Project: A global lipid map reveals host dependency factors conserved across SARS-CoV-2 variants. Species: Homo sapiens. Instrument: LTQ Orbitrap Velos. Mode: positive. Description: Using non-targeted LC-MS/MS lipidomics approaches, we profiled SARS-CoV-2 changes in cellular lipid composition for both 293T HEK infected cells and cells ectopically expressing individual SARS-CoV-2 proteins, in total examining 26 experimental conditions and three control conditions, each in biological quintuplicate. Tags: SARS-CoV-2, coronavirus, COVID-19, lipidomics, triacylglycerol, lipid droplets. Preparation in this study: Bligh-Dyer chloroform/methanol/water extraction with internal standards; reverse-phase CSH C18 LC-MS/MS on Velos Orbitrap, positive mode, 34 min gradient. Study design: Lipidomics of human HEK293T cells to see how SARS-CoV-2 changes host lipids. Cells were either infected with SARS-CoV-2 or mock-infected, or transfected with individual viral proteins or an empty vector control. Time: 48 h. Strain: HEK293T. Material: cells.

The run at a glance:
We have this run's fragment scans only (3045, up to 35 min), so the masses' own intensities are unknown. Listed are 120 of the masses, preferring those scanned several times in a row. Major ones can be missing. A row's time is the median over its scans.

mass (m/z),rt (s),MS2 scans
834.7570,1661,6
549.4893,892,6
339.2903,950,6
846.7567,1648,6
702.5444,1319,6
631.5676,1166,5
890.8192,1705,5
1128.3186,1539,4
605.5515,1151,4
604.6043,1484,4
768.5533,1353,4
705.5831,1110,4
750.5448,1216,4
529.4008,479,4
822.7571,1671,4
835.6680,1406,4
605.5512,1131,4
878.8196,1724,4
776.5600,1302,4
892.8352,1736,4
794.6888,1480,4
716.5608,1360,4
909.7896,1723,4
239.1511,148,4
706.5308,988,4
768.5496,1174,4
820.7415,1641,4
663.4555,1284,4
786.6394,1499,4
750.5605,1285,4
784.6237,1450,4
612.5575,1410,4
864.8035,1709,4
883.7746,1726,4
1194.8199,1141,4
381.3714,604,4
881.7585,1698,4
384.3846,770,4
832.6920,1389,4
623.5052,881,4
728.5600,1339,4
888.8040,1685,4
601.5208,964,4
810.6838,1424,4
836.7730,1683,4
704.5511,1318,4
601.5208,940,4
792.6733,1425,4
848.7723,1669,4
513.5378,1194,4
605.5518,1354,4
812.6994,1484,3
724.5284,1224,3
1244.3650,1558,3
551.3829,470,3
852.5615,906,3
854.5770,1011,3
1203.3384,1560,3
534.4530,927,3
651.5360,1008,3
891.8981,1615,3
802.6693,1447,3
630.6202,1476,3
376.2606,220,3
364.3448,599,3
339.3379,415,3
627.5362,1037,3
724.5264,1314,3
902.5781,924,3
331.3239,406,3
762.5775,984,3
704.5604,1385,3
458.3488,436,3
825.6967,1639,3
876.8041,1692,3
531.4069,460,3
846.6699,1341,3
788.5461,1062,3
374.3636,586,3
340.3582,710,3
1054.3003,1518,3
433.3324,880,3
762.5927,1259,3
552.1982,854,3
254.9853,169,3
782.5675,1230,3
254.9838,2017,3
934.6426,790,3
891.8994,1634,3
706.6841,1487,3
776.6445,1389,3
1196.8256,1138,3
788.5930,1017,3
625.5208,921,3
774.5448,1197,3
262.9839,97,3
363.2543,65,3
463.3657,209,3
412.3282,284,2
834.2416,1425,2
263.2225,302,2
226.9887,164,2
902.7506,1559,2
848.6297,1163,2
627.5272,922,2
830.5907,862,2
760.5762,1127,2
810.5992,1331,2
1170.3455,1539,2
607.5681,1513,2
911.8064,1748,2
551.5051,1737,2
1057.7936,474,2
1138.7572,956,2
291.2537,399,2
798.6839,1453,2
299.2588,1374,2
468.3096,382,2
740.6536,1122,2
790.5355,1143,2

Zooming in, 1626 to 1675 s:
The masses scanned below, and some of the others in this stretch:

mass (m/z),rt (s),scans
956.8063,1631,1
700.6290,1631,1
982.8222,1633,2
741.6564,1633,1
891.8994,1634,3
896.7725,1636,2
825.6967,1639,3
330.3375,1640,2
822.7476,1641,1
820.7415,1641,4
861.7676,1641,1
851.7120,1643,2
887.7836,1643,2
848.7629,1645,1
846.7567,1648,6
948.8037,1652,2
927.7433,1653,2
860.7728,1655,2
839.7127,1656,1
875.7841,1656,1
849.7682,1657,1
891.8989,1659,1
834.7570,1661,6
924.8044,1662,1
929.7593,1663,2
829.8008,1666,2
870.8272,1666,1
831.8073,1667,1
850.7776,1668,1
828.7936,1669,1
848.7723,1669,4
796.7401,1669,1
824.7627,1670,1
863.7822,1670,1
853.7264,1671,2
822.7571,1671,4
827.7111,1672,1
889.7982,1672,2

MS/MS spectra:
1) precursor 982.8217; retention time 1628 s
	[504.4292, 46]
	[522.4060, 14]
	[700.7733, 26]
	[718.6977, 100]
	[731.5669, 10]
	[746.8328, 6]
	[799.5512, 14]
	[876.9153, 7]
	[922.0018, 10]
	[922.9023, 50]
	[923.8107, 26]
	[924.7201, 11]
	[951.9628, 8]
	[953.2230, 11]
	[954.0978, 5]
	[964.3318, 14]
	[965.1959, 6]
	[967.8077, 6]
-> Composition C58H113NO8P+; not identified further. Another ion of the same compound would help confirm this.

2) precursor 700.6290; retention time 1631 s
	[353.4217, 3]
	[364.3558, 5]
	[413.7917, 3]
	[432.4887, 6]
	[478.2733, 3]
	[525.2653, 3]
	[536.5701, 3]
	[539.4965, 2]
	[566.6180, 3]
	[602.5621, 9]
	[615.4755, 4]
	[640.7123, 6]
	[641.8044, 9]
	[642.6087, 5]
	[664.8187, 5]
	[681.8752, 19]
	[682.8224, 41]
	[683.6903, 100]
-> Tentative composition C42H86NO4S+. This scan alone may not settle the call. Some main peaks are unassigned, so the spectrum may be mixed.

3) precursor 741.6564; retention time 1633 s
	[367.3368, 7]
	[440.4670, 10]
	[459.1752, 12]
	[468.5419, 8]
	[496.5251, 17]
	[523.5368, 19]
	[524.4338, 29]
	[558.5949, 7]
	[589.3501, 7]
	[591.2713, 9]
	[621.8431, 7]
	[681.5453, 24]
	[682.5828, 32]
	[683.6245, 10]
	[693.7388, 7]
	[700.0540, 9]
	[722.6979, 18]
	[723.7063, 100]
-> Tentative composition C44H89N2O4S+. Another ion of the same compound would help confirm this.

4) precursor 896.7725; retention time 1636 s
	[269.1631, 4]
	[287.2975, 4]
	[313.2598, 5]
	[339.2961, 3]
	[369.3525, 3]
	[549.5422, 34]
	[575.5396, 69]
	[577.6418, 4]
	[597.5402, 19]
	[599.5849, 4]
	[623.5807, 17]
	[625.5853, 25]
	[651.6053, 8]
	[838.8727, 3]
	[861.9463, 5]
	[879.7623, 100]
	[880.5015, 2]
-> Composition C57H102NO6+; not identified further.

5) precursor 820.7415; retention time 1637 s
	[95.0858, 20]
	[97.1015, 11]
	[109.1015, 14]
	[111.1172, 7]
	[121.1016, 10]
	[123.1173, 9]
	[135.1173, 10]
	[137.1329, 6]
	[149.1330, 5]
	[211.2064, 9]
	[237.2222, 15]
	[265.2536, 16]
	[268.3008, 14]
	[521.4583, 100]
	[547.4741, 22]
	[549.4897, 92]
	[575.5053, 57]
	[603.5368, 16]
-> Lipid: TG 48:2 (C51H94O6, [M+NH4]+).
Peaks:
603.5368: C39H71O4+
575.5053: C37H67O4+
549.4897: C35H65O4+
547.4741: C35H63O4+
521.4583: C33H61O4+
268.3008: C18H38N+
265.2536: C18H33O+
237.2222: C16H29O+
211.2064: C14H27O+
149.1330: C11H17+
137.1329: C10H17+
135.1173: C10H15+
123.1173: C9H15+
121.1016: C9H13+
111.1172: C8H15+
109.1015: C8H13+
97.1015: C7H13+
95.0858: C7H11+

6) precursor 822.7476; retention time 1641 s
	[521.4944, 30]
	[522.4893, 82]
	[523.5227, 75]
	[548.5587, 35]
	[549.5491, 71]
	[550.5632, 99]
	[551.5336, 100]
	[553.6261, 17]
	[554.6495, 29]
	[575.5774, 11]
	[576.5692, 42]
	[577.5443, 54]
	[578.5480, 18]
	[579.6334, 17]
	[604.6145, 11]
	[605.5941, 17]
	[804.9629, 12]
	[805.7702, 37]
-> Tentative composition C51H98NO6+. The selected precursor is its M+2 isotope peak.

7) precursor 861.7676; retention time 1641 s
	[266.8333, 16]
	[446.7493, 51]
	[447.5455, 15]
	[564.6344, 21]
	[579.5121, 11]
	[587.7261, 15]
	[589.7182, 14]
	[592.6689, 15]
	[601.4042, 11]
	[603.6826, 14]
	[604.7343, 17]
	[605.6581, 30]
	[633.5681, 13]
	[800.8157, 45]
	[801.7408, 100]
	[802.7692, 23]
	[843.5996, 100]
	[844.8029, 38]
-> Tentative composition C53H101N2O6+. Another ion of the same compound would help confirm this.

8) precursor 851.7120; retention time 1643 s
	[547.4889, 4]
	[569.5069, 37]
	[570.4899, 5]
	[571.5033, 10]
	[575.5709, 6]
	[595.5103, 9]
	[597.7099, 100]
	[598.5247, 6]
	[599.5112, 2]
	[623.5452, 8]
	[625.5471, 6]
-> Composition C53H96NaO6+; not identified further. This scan alone may not settle the call.

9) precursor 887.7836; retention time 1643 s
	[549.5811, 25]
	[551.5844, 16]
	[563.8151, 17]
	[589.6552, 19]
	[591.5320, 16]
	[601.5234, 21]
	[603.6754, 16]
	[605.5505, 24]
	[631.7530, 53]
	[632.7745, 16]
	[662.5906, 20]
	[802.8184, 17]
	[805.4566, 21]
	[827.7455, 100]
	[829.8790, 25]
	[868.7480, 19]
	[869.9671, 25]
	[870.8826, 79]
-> Tentative composition C55H103N2O6+. Another ion of the same compound would help confirm this.

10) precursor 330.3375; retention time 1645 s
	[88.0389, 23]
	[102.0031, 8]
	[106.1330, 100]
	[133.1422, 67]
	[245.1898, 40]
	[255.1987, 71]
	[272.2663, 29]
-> Tentative composition C20H44NO2+. Some main peaks are unassigned, so the spectrum may be mixed.

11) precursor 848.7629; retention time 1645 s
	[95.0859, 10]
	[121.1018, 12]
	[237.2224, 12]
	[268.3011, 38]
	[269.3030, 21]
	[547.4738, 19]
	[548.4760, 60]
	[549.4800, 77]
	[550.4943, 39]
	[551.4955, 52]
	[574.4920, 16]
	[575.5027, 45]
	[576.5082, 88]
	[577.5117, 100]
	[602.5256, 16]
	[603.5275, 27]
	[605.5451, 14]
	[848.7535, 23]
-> Tentative composition C53H100NO6+. The selected precursor is its M+2 isotope peak.

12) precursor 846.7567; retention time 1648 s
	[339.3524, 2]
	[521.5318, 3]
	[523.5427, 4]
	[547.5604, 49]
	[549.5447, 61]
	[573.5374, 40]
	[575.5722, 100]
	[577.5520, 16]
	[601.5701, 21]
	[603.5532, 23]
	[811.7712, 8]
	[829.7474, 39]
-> Tentative composition C53H100NO6+.

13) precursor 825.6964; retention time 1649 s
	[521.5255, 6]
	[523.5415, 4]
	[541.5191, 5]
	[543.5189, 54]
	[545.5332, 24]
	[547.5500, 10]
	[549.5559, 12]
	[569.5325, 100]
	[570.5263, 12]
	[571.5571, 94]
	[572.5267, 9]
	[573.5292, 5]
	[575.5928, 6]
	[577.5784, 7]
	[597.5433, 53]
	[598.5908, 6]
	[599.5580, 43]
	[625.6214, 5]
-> This mass peaks at the same time as that of scan 5, and the two masses fit one molecule, C51H94O6, as [M+NH4]+ there and [M+Na]+ here. So this ion is probably C51H94NaO6+.

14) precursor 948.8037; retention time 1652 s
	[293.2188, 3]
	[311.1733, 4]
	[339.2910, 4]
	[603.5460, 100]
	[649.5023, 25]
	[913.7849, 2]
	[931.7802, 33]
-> Composition C61H106NO6+; not identified further. Confidence 0.99. Likely class: Glycerolipids.
Peaks:
931.7802: C61H103O6+
339.2910: C21H39O3+

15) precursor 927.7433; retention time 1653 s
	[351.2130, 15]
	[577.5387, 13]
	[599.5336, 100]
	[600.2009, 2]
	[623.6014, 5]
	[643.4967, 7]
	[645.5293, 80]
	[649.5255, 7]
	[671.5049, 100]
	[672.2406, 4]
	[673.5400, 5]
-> Composition C59H100NaO6+; not identified further. This scan alone may not settle the call.

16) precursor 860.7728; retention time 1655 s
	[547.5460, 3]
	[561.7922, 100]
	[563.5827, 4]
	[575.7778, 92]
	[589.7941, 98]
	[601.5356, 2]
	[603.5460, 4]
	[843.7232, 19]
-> Tentative composition C54H102NO6+. This scan alone may not settle the call. Some main peaks are unassigned, so the spectrum may be mixed.

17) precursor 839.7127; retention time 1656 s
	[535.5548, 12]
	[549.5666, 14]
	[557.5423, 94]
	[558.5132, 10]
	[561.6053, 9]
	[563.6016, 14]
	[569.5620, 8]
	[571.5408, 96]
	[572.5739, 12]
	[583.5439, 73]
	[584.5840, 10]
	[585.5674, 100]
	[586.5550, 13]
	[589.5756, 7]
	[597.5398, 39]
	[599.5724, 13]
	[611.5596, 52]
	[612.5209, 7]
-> Composition C52H96NaO6+; not identified further. Another ion of the same compound would help confirm this.

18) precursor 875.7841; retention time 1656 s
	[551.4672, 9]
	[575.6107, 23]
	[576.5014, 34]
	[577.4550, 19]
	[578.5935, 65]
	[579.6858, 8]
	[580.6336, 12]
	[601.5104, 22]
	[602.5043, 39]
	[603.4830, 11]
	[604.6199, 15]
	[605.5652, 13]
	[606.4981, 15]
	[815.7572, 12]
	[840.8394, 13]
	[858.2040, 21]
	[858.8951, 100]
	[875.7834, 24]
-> Tentative composition C54H103N2O6+. This scan alone may not settle the call.

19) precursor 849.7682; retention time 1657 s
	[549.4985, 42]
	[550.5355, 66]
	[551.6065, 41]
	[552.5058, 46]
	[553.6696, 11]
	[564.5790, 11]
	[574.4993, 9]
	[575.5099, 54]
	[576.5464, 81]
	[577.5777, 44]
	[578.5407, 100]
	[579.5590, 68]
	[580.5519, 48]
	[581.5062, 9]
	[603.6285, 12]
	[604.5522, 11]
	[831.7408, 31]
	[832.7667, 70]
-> Tentative composition C52H101N2O6+. Another ion of the same compound would help confirm this.

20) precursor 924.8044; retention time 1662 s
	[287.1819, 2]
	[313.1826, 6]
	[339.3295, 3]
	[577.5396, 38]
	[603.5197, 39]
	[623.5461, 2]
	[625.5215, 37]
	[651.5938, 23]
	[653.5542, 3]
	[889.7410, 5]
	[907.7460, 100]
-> Composition C59H106NO6+; not identified further.

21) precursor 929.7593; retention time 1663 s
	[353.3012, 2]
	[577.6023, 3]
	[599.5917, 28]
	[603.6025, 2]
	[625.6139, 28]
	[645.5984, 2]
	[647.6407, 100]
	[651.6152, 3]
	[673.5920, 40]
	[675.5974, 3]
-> Composition C59H102NaO6+; not identified further. This scan alone may not settle the call.

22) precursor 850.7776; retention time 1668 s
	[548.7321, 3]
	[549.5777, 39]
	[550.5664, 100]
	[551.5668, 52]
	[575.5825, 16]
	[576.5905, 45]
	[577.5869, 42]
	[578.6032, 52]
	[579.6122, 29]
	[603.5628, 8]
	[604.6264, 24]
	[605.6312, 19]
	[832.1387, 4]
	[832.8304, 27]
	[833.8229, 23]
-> Tentative composition C53H102NO6+. The selected precursor is its M+2 isotope peak.

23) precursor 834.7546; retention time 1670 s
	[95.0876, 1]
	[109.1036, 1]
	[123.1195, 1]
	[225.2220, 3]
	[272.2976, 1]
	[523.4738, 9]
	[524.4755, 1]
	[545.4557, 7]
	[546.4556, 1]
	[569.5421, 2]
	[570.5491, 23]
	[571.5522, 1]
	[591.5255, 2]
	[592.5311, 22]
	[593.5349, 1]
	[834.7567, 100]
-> Tentative composition C52H100NO6+. This scan alone may not settle the call. Confidence 0.68.
Peaks:
834.7567: precursor
592.5311: C37H70NO4+
570.5491: C35H72NO4+
523.4738: C33H63O4+
225.2220: C15H29O+

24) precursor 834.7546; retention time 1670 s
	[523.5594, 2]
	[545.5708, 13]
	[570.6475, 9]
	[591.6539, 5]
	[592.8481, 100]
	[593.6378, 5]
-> Tentative composition C52H100NO6+. This scan alone may not settle the call. Some main peaks are unassigned, so the spectrum may be mixed.

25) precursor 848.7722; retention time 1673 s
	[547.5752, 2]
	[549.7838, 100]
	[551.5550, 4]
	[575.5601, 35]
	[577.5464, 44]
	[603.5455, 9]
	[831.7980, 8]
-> Tentative composition C53H102NO6+. Some main peaks are unassigned, so the spectrum may be mixed.

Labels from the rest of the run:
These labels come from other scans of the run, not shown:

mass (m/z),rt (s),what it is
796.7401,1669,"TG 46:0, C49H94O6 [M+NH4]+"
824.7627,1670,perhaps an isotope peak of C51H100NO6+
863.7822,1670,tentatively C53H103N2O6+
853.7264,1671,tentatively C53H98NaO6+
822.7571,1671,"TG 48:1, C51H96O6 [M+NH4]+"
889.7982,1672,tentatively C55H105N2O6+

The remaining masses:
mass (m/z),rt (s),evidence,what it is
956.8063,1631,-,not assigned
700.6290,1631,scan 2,tentatively C42H86NO4S+ (the spectrum may be mixed)
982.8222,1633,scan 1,probably C58H113NO8P+
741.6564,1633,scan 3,tentatively C44H89N2O4S+
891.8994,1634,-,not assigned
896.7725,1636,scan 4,probably C57H102NO6+
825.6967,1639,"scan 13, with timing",probably [M+Na]+ of the molecule that gives 820.7415 (TG 48:2)
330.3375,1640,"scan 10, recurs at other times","tentatively C20H44NO2+ (the spectrum may be mixed) (perhaps background, or a peak's tail)"
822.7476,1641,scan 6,perhaps an isotope peak of C51H98NO6+
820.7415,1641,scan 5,"TG 48:2, C51H94O6 [M+NH4]+"
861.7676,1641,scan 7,tentatively C53H101N2O6+
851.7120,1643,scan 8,probably C53H96NaO6+
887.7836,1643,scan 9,tentatively C55H103N2O6+
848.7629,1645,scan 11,perhaps an isotope peak of C53H100NO6+
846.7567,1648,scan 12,tentatively C53H100NO6+
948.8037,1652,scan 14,C61H106NO6+
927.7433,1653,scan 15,probably C59H100NaO6+
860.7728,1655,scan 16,tentatively C54H102NO6+ (the spectrum may be mixed)
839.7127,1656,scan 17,probably C52H96NaO6+
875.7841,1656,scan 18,tentatively C54H103N2O6+
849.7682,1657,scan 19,tentatively C52H101N2O6+
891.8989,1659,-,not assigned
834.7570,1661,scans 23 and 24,tentatively C52H100NO6+
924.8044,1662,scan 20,probably C59H106NO6+
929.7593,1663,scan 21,probably C59H102NaO6+
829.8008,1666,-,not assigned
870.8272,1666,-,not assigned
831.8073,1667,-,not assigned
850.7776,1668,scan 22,perhaps an isotope peak of C53H102NO6+
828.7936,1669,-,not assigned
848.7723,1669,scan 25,tentatively C53H102NO6+ (the spectrum may be mixed)
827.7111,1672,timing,probably [M+Na]+ of the molecule that gives 822.7571 (TG 48:1)

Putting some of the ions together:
- At 1641 s, 2 masses probably come from one molecule, TG 48:2 (C51H94O6): 820.7415 [M+NH4]+ and 825.6967 [M+Na]+.
- At 1671 s, 2 masses probably come from one molecule, TG 48:1 (C51H96O6): 822.7571 [M+NH4]+ and 827.7111 [M+Na]+.